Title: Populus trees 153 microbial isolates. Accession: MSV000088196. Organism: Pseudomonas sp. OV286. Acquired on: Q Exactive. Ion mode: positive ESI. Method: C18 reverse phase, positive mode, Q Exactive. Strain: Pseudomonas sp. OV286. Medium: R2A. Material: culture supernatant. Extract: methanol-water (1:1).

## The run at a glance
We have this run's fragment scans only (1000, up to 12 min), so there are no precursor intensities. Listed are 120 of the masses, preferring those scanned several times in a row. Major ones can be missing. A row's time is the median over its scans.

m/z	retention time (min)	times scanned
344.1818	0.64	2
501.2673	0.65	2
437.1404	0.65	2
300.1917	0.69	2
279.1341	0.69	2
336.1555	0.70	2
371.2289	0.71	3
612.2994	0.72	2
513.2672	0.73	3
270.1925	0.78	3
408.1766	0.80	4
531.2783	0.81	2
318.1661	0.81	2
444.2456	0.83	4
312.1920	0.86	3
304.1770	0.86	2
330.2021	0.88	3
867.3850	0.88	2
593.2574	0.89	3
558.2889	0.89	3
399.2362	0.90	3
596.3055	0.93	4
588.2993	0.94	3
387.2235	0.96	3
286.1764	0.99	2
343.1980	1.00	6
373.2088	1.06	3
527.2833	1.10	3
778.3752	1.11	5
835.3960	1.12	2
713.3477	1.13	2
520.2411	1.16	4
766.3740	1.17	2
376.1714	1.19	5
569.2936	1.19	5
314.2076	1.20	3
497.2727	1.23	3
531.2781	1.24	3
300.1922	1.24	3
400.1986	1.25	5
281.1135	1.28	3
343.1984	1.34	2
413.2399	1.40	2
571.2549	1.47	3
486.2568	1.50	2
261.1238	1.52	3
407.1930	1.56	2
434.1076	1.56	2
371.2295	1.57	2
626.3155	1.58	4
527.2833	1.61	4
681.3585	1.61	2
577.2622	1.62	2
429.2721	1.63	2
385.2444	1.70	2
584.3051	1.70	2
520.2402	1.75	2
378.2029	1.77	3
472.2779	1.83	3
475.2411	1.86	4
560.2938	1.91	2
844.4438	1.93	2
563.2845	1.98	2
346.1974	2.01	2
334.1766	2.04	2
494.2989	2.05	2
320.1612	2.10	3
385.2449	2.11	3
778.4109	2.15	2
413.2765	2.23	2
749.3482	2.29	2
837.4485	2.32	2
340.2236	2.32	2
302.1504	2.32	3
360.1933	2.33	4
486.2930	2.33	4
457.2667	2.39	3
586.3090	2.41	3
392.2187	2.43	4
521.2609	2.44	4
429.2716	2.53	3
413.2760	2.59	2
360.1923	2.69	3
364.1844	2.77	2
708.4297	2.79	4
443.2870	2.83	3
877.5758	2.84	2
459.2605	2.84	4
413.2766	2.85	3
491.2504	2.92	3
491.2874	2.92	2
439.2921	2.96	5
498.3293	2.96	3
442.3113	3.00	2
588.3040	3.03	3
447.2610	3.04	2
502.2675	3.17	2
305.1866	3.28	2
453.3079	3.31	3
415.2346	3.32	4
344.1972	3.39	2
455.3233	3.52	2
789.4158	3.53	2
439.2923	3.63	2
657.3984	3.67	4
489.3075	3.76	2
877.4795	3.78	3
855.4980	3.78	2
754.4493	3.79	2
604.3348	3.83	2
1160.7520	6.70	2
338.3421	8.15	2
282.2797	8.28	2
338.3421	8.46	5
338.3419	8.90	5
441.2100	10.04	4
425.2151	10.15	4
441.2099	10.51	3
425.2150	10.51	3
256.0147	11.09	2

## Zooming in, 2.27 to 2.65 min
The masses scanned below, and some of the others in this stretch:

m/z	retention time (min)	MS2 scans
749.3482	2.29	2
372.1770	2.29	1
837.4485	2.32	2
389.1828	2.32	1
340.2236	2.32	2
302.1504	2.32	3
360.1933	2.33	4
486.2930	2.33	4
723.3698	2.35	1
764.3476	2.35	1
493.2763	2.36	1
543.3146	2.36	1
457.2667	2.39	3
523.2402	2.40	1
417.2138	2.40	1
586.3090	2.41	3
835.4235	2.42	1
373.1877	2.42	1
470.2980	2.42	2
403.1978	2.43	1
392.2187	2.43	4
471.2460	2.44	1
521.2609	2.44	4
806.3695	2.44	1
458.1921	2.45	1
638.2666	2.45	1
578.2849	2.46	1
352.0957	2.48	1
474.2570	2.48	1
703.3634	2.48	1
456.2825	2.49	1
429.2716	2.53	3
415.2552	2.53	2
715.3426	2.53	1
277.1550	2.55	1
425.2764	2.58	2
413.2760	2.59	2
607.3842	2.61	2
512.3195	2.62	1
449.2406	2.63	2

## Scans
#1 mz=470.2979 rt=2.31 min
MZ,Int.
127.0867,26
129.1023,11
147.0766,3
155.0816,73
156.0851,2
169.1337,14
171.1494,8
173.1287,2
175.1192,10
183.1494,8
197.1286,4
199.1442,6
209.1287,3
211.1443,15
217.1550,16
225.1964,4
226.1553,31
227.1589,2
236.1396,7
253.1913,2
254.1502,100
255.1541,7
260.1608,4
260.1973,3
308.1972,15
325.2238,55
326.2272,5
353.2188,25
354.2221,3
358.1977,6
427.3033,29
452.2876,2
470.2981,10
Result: C22H40N5O6+; most likely C22H39N5O6 as [M+H]+. No structure assigned. (p = 0.90).
Ranked candidates for C22H39N5O6 [M+H]+:
CC(C)C(NC(=O)C(NC(=O)C(NC(=O)C1CCCN1C(=O)CN)C(C)C)C(C)C)C(=O)O (in silico) (0.12)
not listed (0.88)
Peaks:
470.2981 precursor
358.1977 C16H28N3O6+
353.2188 C17H29N4O4+
325.2238 C16H29N4O3+
308.1972 C16H26N3O3+
260.1608 C11H22N3O4+
254.1502 C12H20N3O3+
236.1396 C12H18N3O2+
226.1553 C11H20N3O2+
225.1964 C13H25N2O+
217.1550 C10H21N2O3+
211.1443 C11H19N2O2+
199.1442 C10H19N2O2+
197.1286 C10H17N2O2+
183.1494 C10H19N2O+
175.1192 C6H15N4O2+
171.1494 C9H19N2O+
169.1337 C9H17N2O+
155.0816 C7H11N2O2+
127.0867 C6H11N2O+

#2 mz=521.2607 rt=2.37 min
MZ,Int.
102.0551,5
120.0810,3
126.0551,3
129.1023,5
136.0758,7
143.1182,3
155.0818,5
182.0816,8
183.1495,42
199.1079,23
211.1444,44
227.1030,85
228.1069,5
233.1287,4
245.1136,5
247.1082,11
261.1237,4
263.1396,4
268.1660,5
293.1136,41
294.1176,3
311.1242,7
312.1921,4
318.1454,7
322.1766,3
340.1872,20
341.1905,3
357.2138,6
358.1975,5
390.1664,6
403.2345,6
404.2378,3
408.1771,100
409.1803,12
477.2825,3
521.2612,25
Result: C25H37N4O8+; most likely C25H36N4O8 as [M+H]+. No structure assigned. (p = 1.00). Class: Polypeptides.
Peaks:
521.2612 precursor
408.1771 C19H26N3O7+
390.1664 C19H24N3O6+
358.1975 C16H28N3O6+
357.2138 C16H29N4O5+
340.1872 C16H26N3O5+
318.1454 C16H20N3O4+
312.1921 C15H26N3O4+
311.1242 C14H19N2O6+
293.1136 C14H17N2O5+
268.1660 C13H22N3O3+
263.1396 C14H19N2O3+
247.1082 C13H15N2O3+
245.1136 C10H17N2O5+
233.1287 C13H17N2O2+
227.1030 C10H15N2O4+
211.1444 C11H19N2O2+
199.1079 C9H15N2O3+
183.1495 C10H19N2O+
182.0816 C9H12NO3+
155.0818 C7H11N2O2+
136.0758 C8H10NO+
102.0551 C4H8NO2+

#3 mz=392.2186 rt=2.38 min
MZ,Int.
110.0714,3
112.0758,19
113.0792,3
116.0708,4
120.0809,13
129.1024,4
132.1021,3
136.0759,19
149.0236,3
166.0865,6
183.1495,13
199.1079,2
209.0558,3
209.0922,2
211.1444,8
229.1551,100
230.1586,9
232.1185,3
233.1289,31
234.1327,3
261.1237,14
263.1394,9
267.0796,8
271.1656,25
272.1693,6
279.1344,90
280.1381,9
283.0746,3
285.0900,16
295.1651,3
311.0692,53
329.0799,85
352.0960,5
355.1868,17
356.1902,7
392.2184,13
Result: [M+H]+ of C20H29N3O5; a weak lead is Tyr-Pro-Ile, CCC(C)C(NC(=O)C1CCCN1C(=O)C(N)Cc1ccc(O)cc1)C(=O)O or something close to it. (p = 0.51).
Peaks:
392.2184 precursor
279.1344 C14H19N2O4+
271.1656 C13H23N2O4+
263.1394 C14H19N2O3+
261.1237 C14H17N2O3+
233.1289 C13H17N2O2+
229.1551 C11H21N2O3+
211.1444 C11H19N2O2+
183.1495 C10H19N2O+
166.0865 C9H12NO2+
136.0759 C8H10NO+
112.0758 C6H10NO+

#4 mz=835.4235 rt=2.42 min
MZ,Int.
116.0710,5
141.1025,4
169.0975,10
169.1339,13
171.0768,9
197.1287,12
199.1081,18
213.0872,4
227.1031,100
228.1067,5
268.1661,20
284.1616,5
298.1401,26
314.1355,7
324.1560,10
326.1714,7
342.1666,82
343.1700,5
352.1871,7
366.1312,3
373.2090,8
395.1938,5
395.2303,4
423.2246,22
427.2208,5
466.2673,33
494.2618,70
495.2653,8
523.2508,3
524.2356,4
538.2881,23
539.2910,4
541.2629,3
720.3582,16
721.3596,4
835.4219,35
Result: Ion formula probably C38H59N8O13+. This ion alone may not settle the call. (p = 0.61).
Peaks:
835.4219 precursor
466.2673 C22H36N5O6+
298.1401 C13H20N3O5+
268.1661 C13H22N3O3+
227.1031 C10H15N2O4+
213.0872 C9H13N2O4+
199.1081 C9H15N2O3+
197.1287 C10H17N2O2+
171.0768 C7H11N2O3+
169.1339 C9H17N2O+
169.0975 C8H13N2O2+
141.1025 C7H13N2O+
116.0710 C5H10NO2+

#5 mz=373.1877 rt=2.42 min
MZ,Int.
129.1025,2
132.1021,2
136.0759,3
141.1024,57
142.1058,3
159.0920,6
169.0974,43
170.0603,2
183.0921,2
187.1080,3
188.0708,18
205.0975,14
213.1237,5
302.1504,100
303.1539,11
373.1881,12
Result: [M+H]+ of C19H24N4O4; a weak lead is CC(N)C(=O)N1CCCC1C(=O)NC(Cc1c[nH]c2ccccc12)C(=O)O or something close to it. (p = 0.52). Class: Carboxylic acids and derivatives.
Ranked candidates for C19H24N4O4 [M+H]+:
CC(N)C(=O)N1CCCC1C(=O)NC(Cc1c[nH]c2ccccc12)C(=O)O (0.37)
not listed (0.63)
Peaks:
373.1881 precursor
302.1504 C16H20N3O3+ (loss of C3H5NO)
213.1237 C10H17N2O3+
205.0975 C11H13N2O2+
188.0708 C11H10NO2+
169.0974 C8H13N2O2+
159.0920 C10H11N2+
141.1024 C7H13N2O+

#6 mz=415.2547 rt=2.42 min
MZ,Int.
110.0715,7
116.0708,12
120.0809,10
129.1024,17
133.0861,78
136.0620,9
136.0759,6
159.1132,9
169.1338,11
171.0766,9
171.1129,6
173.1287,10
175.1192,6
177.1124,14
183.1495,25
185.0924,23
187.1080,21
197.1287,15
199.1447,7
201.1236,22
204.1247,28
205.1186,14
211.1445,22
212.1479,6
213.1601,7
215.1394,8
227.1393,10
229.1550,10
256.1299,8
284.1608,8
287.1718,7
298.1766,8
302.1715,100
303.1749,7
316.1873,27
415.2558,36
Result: Fragments with one fitting formula: 173.1287 C8H17N2O2+, 171.1129 C8H15N2O2+, 171.0766 C7H11N2O3+, 169.1338 C9H17N2O+, 159.1132 C7H15N2O2+, 136.0759 C8H10NO+, 136.0620 C5H6N5+, 133.0861 C6H13O3+, 116.0708 C5H10NO2+, 110.0715 C5H8N3+. Commonly read as 133.0861 (polyethylene glycol unit), though other structures fit. Candidate ion formulas, none certain: C19H35N4O6+ 0.30.

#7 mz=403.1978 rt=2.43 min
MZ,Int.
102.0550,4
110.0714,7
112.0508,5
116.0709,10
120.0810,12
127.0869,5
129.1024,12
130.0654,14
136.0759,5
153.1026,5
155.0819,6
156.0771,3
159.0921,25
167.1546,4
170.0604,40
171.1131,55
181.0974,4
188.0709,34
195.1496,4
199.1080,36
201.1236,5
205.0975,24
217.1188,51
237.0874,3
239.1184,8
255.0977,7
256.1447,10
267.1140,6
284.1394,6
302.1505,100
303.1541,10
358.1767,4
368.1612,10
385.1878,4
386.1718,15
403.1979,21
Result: [M+H]+ of C20H26N4O5; a weak lead is CC(O)C(NC(=O)C1CCCN1C(=O)C(N)Cc1c[nH]c2ccccc12)C(=O)O or something close to it. (p = 0.51). Class: Carboxylic acids and derivatives.
Ranked candidates for C20H26N4O5 [M+H]+:
CC(O)C(NC(=O)C1CCCN1C(=O)C(N)Cc1c[nH]c2ccccc12)C(=O)O (0.30)
CC(O)C(N)C(=O)N1CCCC1C(=O)NC(Cc1c[nH]c2ccccc12)C(=O)O (0.18)
CC(O)C(NC(=O)C1CCCN1)C(=O)NC(Cc1c[nH]c2ccccc12)C(=O)O (0.03)
not listed (0.49)
Peaks:
403.1979 precursor
386.1718 C20H24N3O5+ (loss of NH3)
385.1878 C20H25N4O4+ (loss of H2O)
368.1612 C20H22N3O4+ (loss of H2O + NH3)
302.1505 C16H20N3O3+
284.1394 C16H18N3O2+
267.1140 C16H15N2O2+
256.1447 C15H18N3O+
255.0977 C11H15N2O5+
239.1184 C15H15N2O+
217.1188 C9H17N2O4+
205.0975 C11H13N2O2+
201.1236 C9H17N2O3+
199.1080 C9H15N2O3+
188.0709 C11H10NO2+
171.1131 C8H15N2O2+
170.0604 C11H8NO+
167.1546 C10H19N2+
159.0921 C10H11N2+
155.0819 C7H11N2O2+
153.1026 C8H13N2O+
136.0759 C8H10NO+
130.0654 C9H8N+
127.0869 C6H11N2O+
116.0709 C5H10NO2+
112.0508 C4H6N3O+
110.0714 C5H8N3+

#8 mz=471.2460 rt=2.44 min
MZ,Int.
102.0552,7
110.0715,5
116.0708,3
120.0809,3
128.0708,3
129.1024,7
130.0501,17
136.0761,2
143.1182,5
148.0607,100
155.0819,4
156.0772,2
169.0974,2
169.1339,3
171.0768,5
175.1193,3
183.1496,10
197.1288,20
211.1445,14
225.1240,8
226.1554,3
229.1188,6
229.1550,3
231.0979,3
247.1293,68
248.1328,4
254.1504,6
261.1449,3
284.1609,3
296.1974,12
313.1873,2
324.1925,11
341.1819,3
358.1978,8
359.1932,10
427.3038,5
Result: C21H35N4O8+; most likely C21H34N4O8 as [M+H]+. No structure assigned. (p = 0.96). Class: Polypeptides.
Peaks:
359.1932 C15H27N4O6+
358.1978 C16H28N3O6+
324.1925 C16H26N3O4+
296.1974 C15H26N3O3+
254.1504 C12H20N3O3+
247.1293 C10H19N2O5+
229.1188 C10H17N2O4+
225.1240 C11H17N2O3+
211.1445 C11H19N2O2+
197.1288 C10H17N2O2+
183.1496 C10H19N2O+
171.0768 C7H11N2O3+
155.0819 C7H11N2O2+
148.0607 C5H10NO4+
143.1182 C7H15N2O+
130.0501 C5H8NO3+
110.0715 C5H8N3+
102.0552 C4H8NO2+

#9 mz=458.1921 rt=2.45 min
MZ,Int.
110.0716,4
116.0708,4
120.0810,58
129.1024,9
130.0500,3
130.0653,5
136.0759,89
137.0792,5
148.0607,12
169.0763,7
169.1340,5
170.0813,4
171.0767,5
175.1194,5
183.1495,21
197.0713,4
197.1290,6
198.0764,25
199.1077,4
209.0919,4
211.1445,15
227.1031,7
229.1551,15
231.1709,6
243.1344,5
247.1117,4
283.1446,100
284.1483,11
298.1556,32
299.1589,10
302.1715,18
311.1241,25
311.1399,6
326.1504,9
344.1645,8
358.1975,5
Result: C23H28N3O7+; most likely C23H27N3O7 as [M+H]+. No structure assigned. (p = 0.98).
Ranked candidates for C23H27N3O7 [M+H]+:
Phe-Tyr-Glu, NC(Cc1ccccc1)C(=O)NC(Cc1ccc(O)cc1)C(=O)NC(CCC(=O)O)C(=O)O (0.44)
Tyr-Phe-Glu, NC(Cc1ccc(O)cc1)C(=O)NC(Cc1ccccc1)C(=O)NC(CCC(=O)O)C(=O)O (0.05)
not listed (0.51)
Peaks:
326.1504 C18H20N3O3+
311.1399 C18H19N2O3+
311.1241 C14H19N2O6+
298.1556 C17H20N3O2+
283.1446 C17H19N2O2+
247.1117 C18H15O+
243.1344 C11H19N2O4+
229.1551 C11H21N2O3+
227.1031 C10H15N2O4+
211.1445 C11H19N2O2+
198.0764 C9H12NO4+
197.1290 C10H17N2O2+
183.1495 C10H19N2O+
171.0767 C7H11N2O3+
169.1340 C9H17N2O+
169.0763 C11H9N2+
148.0607 C5H10NO4+
136.0759 C8H10NO+
130.0653 C9H8N+
116.0708 C5H10NO2+
110.0716 C5H8N3+

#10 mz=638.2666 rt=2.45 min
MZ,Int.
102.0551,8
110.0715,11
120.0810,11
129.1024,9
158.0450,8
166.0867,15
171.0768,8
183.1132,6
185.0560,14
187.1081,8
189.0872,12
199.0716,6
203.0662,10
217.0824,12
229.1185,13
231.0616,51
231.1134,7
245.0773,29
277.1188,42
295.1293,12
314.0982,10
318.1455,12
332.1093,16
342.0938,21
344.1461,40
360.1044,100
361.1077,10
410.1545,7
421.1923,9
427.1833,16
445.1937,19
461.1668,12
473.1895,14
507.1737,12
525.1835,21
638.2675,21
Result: C28H40N5O12+; most likely C28H39N5O12 as [M+H]+. No structure assigned. (p = 0.99). Class: Carboxylic acids and derivatives.
Peaks:
638.2675 precursor
525.1835 C22H29N4O11+
507.1737 C22H27N4O10+
445.1937 C18H29N4O9+
427.1833 C18H27N4O8+
421.1923 C16H29N4O9+
410.1545 C18H24N3O8+
360.1044 C13H18N3O9+
344.1461 C14H22N3O7+
342.0938 C13H16N3O8+
332.1093 C12H18N3O8+
318.1455 C16H20N3O4+
314.0982 C12H16N3O7+
295.1293 C14H19N2O5+
277.1188 C14H17N2O4+
245.0773 C9H13N2O6+
231.1134 C13H15N2O2+
231.0616 C8H11N2O6+
229.1185 C10H17N2O4+
217.0824 C8H13N2O5+
203.0662 C7H11N2O5+
199.0716 C8H11N2O4+
189.0872 C7H13N2O4+
187.1081 C8H15N2O3+
185.0560 C7H9N2O4+
183.1132 C9H15N2O2+
171.0768 C7H11N2O3+
166.0867 C9H12NO2+
158.0450 C6H8NO4+
110.0715 C5H8N3+
102.0551 C4H8NO2+

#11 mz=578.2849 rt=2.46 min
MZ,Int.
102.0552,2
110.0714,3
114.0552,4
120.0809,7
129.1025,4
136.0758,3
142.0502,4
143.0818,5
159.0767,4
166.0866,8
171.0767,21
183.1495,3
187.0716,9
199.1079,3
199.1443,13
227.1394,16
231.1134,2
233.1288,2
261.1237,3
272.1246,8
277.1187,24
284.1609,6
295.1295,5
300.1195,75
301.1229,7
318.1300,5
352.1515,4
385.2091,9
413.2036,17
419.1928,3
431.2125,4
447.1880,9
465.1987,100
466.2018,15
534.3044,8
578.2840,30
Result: Ion formula probably C27H40N5O9+. (p = 0.75).
Peaks:
578.2840 precursor
465.1987 C21H29N4O8+
447.1880 C21H27N4O7+
413.2036 C18H29N4O7+
385.2091 C17H29N4O6+
318.1300 C12H20N3O7+
300.1195 C12H18N3O6+
295.1295 C14H19N2O5+
284.1609 C13H22N3O4+
277.1187 C14H17N2O4+
272.1246 C11H18N3O5+
227.1394 C11H19N2O3+
199.1443 C10H19N2O2+
187.0716 C7H11N2O4+
171.0767 C7H11N2O3+
166.0866 C9H12NO2+
143.0818 C6H11N2O2+

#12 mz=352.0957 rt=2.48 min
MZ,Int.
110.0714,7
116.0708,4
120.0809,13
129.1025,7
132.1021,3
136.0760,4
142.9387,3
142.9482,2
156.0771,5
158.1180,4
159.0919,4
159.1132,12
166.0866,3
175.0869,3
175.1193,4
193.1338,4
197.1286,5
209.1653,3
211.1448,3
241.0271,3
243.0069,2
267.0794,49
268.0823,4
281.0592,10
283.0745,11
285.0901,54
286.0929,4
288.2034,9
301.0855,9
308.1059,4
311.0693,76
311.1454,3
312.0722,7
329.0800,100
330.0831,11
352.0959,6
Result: Fragments with one fitting formula: 110.0714 C5H8N3+.

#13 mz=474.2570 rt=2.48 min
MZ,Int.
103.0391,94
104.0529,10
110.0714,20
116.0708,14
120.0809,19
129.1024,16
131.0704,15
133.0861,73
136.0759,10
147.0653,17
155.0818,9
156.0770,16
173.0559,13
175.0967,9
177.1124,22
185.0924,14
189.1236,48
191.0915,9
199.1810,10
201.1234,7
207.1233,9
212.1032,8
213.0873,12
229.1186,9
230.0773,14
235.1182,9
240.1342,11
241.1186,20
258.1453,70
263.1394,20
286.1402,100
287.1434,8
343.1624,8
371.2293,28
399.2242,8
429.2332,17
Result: C20H36N5O8+; most likely C20H35N5O8 as [M+H]+. No structure assigned. (p = 0.84).
Peaks:
429.2332 C19H33N4O7+ (loss of CH3NO)
399.2242 C18H31N4O6+ (loss of C2H5NO2)
371.2293 C17H31N4O5+
343.1624 C14H23N4O6+
286.1402 C12H20N3O5+
263.1394 C14H19N2O3+
258.1453 C11H20N3O4+
241.1186 C11H17N2O4+
240.1342 C11H18N3O3+
235.1182 C10H19O6+
230.0773 C8H12N3O5+
229.1186 C10H17N2O4+
213.0873 C9H13N2O4+
212.1032 C9H14N3O3+
201.1234 C9H17N2O3+
199.1810 C11H23N2O+
191.0915 C8H15O5+
189.1236 C8H17N2O3+
185.0924 C8H13N2O3+
177.1124 C8H17O4+
175.0967 C8H15O4+
173.0559 C6H9N2O4+
156.0770 C6H10N3O2+
155.0818 C7H11N2O2+
147.0653 C6H11O4+
136.0759 C8H10NO+
133.0861 C6H13O3+
131.0704 C6H11O3+
116.0708 C5H10NO2+
110.0714 C5H8N3+
103.0391 C4H7O3+

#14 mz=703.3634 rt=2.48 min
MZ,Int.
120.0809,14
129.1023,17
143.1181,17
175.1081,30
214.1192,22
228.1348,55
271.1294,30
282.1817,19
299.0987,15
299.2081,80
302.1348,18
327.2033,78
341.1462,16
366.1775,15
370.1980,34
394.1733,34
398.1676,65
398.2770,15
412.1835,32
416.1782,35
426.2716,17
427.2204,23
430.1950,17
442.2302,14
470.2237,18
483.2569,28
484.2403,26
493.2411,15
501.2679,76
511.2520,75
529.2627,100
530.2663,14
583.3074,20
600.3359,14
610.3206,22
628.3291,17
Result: Ion formula probably C29H51N8O12+. (p = 0.64).
Peaks:
628.3291 C27H46N7O10+ (loss of C2H5NO2)
610.3206 C27H44N7O9+ (loss of C2H7NO3)
600.3359 C26H46N7O9+
412.1835 C17H26N5O7+
398.2770 C19H36N5O4+
394.1733 C17H24N5O6+
302.1348 C12H20N3O6+
299.2081 C14H27N4O3+
282.1817 C14H24N3O3+
228.1348 C10H18N3O3+
214.1192 C9H16N3O3+
175.1081 C7H15N2O3+
143.1181 C7H15N2O+

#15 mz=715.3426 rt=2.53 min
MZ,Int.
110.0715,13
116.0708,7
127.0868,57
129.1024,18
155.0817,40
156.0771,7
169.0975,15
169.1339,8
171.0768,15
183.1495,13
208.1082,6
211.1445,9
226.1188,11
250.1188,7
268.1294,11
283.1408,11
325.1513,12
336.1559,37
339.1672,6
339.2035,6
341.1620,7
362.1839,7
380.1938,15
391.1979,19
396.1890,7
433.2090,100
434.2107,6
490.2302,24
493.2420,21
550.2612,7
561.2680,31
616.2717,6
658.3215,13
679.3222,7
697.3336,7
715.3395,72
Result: C33H47N8O10+; most likely C33H46N8O10 as [M+H]+. No structure assigned. (p = 0.95). Class: Polypeptides.
Peaks:
715.3395 precursor
697.3336 C33H45N8O9+ (loss of H2O)
679.3222 C33H43N8O8+ (loss of 2 H2O)
658.3215 C31H44N7O9+ (loss of C2H3NO)
616.2717 C28H38N7O9+ (loss of C5H9NO)
550.2612 C24H36N7O8+
490.2302 C23H32N5O7+
396.1890 C17H26N5O6+
380.1938 C17H26N5O5+
341.1620 C18H21N4O3+
268.1294 C12H18N3O4+
250.1188 C12H16N3O3+
226.1188 C10H16N3O3+
211.1445 C11H19N2O2+
208.1082 C10H14N3O2+
183.1495 C10H19N2O+
171.0768 C7H11N2O3+
169.1339 C9H17N2O+
169.0975 C8H13N2O2+
156.0771 C6H10N3O2+
155.0817 C7H11N2O2+
127.0868 C6H11N2O+
116.0708 C5H10NO2+
110.0715 C5H8N3+

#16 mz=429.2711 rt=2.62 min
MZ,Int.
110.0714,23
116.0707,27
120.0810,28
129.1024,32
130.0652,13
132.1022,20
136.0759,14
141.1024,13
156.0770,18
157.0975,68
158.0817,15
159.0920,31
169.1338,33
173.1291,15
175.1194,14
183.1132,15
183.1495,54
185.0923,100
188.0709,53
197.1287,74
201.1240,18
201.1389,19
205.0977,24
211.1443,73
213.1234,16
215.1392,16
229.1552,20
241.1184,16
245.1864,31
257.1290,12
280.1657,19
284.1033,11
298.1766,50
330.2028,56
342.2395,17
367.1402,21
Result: Ion formula C20H37N4O6+; adduct and structure open. (p = 0.99). Class: Polypeptides.
Peaks:
342.2395 C17H32N3O4+ (loss of C3H5NO2)
330.2028 C15H28N3O5+ (loss of C5H9NO)
298.1766 C14H24N3O4+
280.1657 C14H22N3O3+
245.1864 C12H25N2O3+
241.1184 C11H17N2O4+
229.1552 C11H21N2O3+
215.1392 C10H19N2O3+
213.1234 C10H17N2O3+
211.1443 C11H19N2O2+
205.0977 C11H13N2O2+
201.1389 C13H17N2+
201.1240 C9H17N2O3+
197.1287 C10H17N2O2+
188.0709 C11H10NO2+
185.0923 C8H13N2O3+
183.1495 C10H19N2O+
183.1132 C9H15N2O2+
175.1194 C6H15N4O2+
173.1291 C8H17N2O2+
169.1338 C9H17N2O+
159.0920 C10H11N2+
158.0817 C7H12NO3+
157.0975 C7H13N2O2+
156.0770 C6H10N3O2+
141.1024 C7H13N2O+
136.0759 C8H10NO+
132.1022 C6H14NO2+
130.0652 C9H8N+
116.0707 C5H10NO2+
110.0714 C5H8N3+

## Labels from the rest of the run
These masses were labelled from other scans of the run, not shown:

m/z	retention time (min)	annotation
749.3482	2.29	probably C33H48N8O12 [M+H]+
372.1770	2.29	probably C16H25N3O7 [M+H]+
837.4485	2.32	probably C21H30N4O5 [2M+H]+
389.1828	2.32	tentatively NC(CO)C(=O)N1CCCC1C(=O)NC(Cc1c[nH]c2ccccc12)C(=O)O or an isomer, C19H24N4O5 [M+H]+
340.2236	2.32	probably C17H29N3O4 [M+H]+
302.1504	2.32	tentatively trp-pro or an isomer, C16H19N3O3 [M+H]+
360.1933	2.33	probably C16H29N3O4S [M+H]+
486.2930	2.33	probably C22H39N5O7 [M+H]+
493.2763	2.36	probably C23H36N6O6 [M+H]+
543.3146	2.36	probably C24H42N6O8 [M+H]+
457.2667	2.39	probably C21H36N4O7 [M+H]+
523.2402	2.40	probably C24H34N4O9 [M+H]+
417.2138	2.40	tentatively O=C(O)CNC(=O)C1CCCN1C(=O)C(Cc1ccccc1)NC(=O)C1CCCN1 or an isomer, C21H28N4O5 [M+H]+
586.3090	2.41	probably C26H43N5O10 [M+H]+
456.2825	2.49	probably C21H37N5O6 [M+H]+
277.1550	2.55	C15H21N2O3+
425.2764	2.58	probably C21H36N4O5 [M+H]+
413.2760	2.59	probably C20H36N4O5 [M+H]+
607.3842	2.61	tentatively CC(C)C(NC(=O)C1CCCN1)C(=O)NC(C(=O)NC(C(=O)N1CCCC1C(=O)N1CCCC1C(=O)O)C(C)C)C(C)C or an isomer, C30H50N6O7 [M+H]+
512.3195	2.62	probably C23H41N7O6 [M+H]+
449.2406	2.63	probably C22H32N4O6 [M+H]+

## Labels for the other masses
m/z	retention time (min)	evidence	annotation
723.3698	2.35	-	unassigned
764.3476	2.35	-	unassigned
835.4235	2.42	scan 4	tentatively C38H59N8O13+
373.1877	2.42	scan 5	tentatively CC(N)C(=O)N1CCCC1C(=O)NC(Cc1c[nH]c2ccccc12)C(=O)O or an isomer, C19H24N4O4 [M+H]+
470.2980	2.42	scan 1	probably C22H39N5O6 [M+H]+
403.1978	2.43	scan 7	tentatively CC(O)C(NC(=O)C1CCCN1C(=O)C(N)Cc1c[nH]c2ccccc12)C(=O)O or an isomer, C20H26N4O5 [M+H]+
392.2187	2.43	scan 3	tentatively Tyr-Pro-Ile or an isomer, C20H29N3O5 [M+H]+
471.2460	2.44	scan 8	probably C21H34N4O8 [M+H]+
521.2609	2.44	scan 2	probably C25H36N4O8 [M+H]+
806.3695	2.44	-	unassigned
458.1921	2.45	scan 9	probably C23H27N3O7 [M+H]+
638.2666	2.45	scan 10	probably C28H39N5O12 [M+H]+
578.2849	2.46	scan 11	tentatively C27H40N5O9+
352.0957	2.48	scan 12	unassigned
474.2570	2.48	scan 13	probably C20H35N5O8 [M+H]+
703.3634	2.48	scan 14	tentatively C29H51N8O12+
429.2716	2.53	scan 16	C20H37N4O6+
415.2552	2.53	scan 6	unassigned
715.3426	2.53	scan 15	probably C33H46N8O10 [M+H]+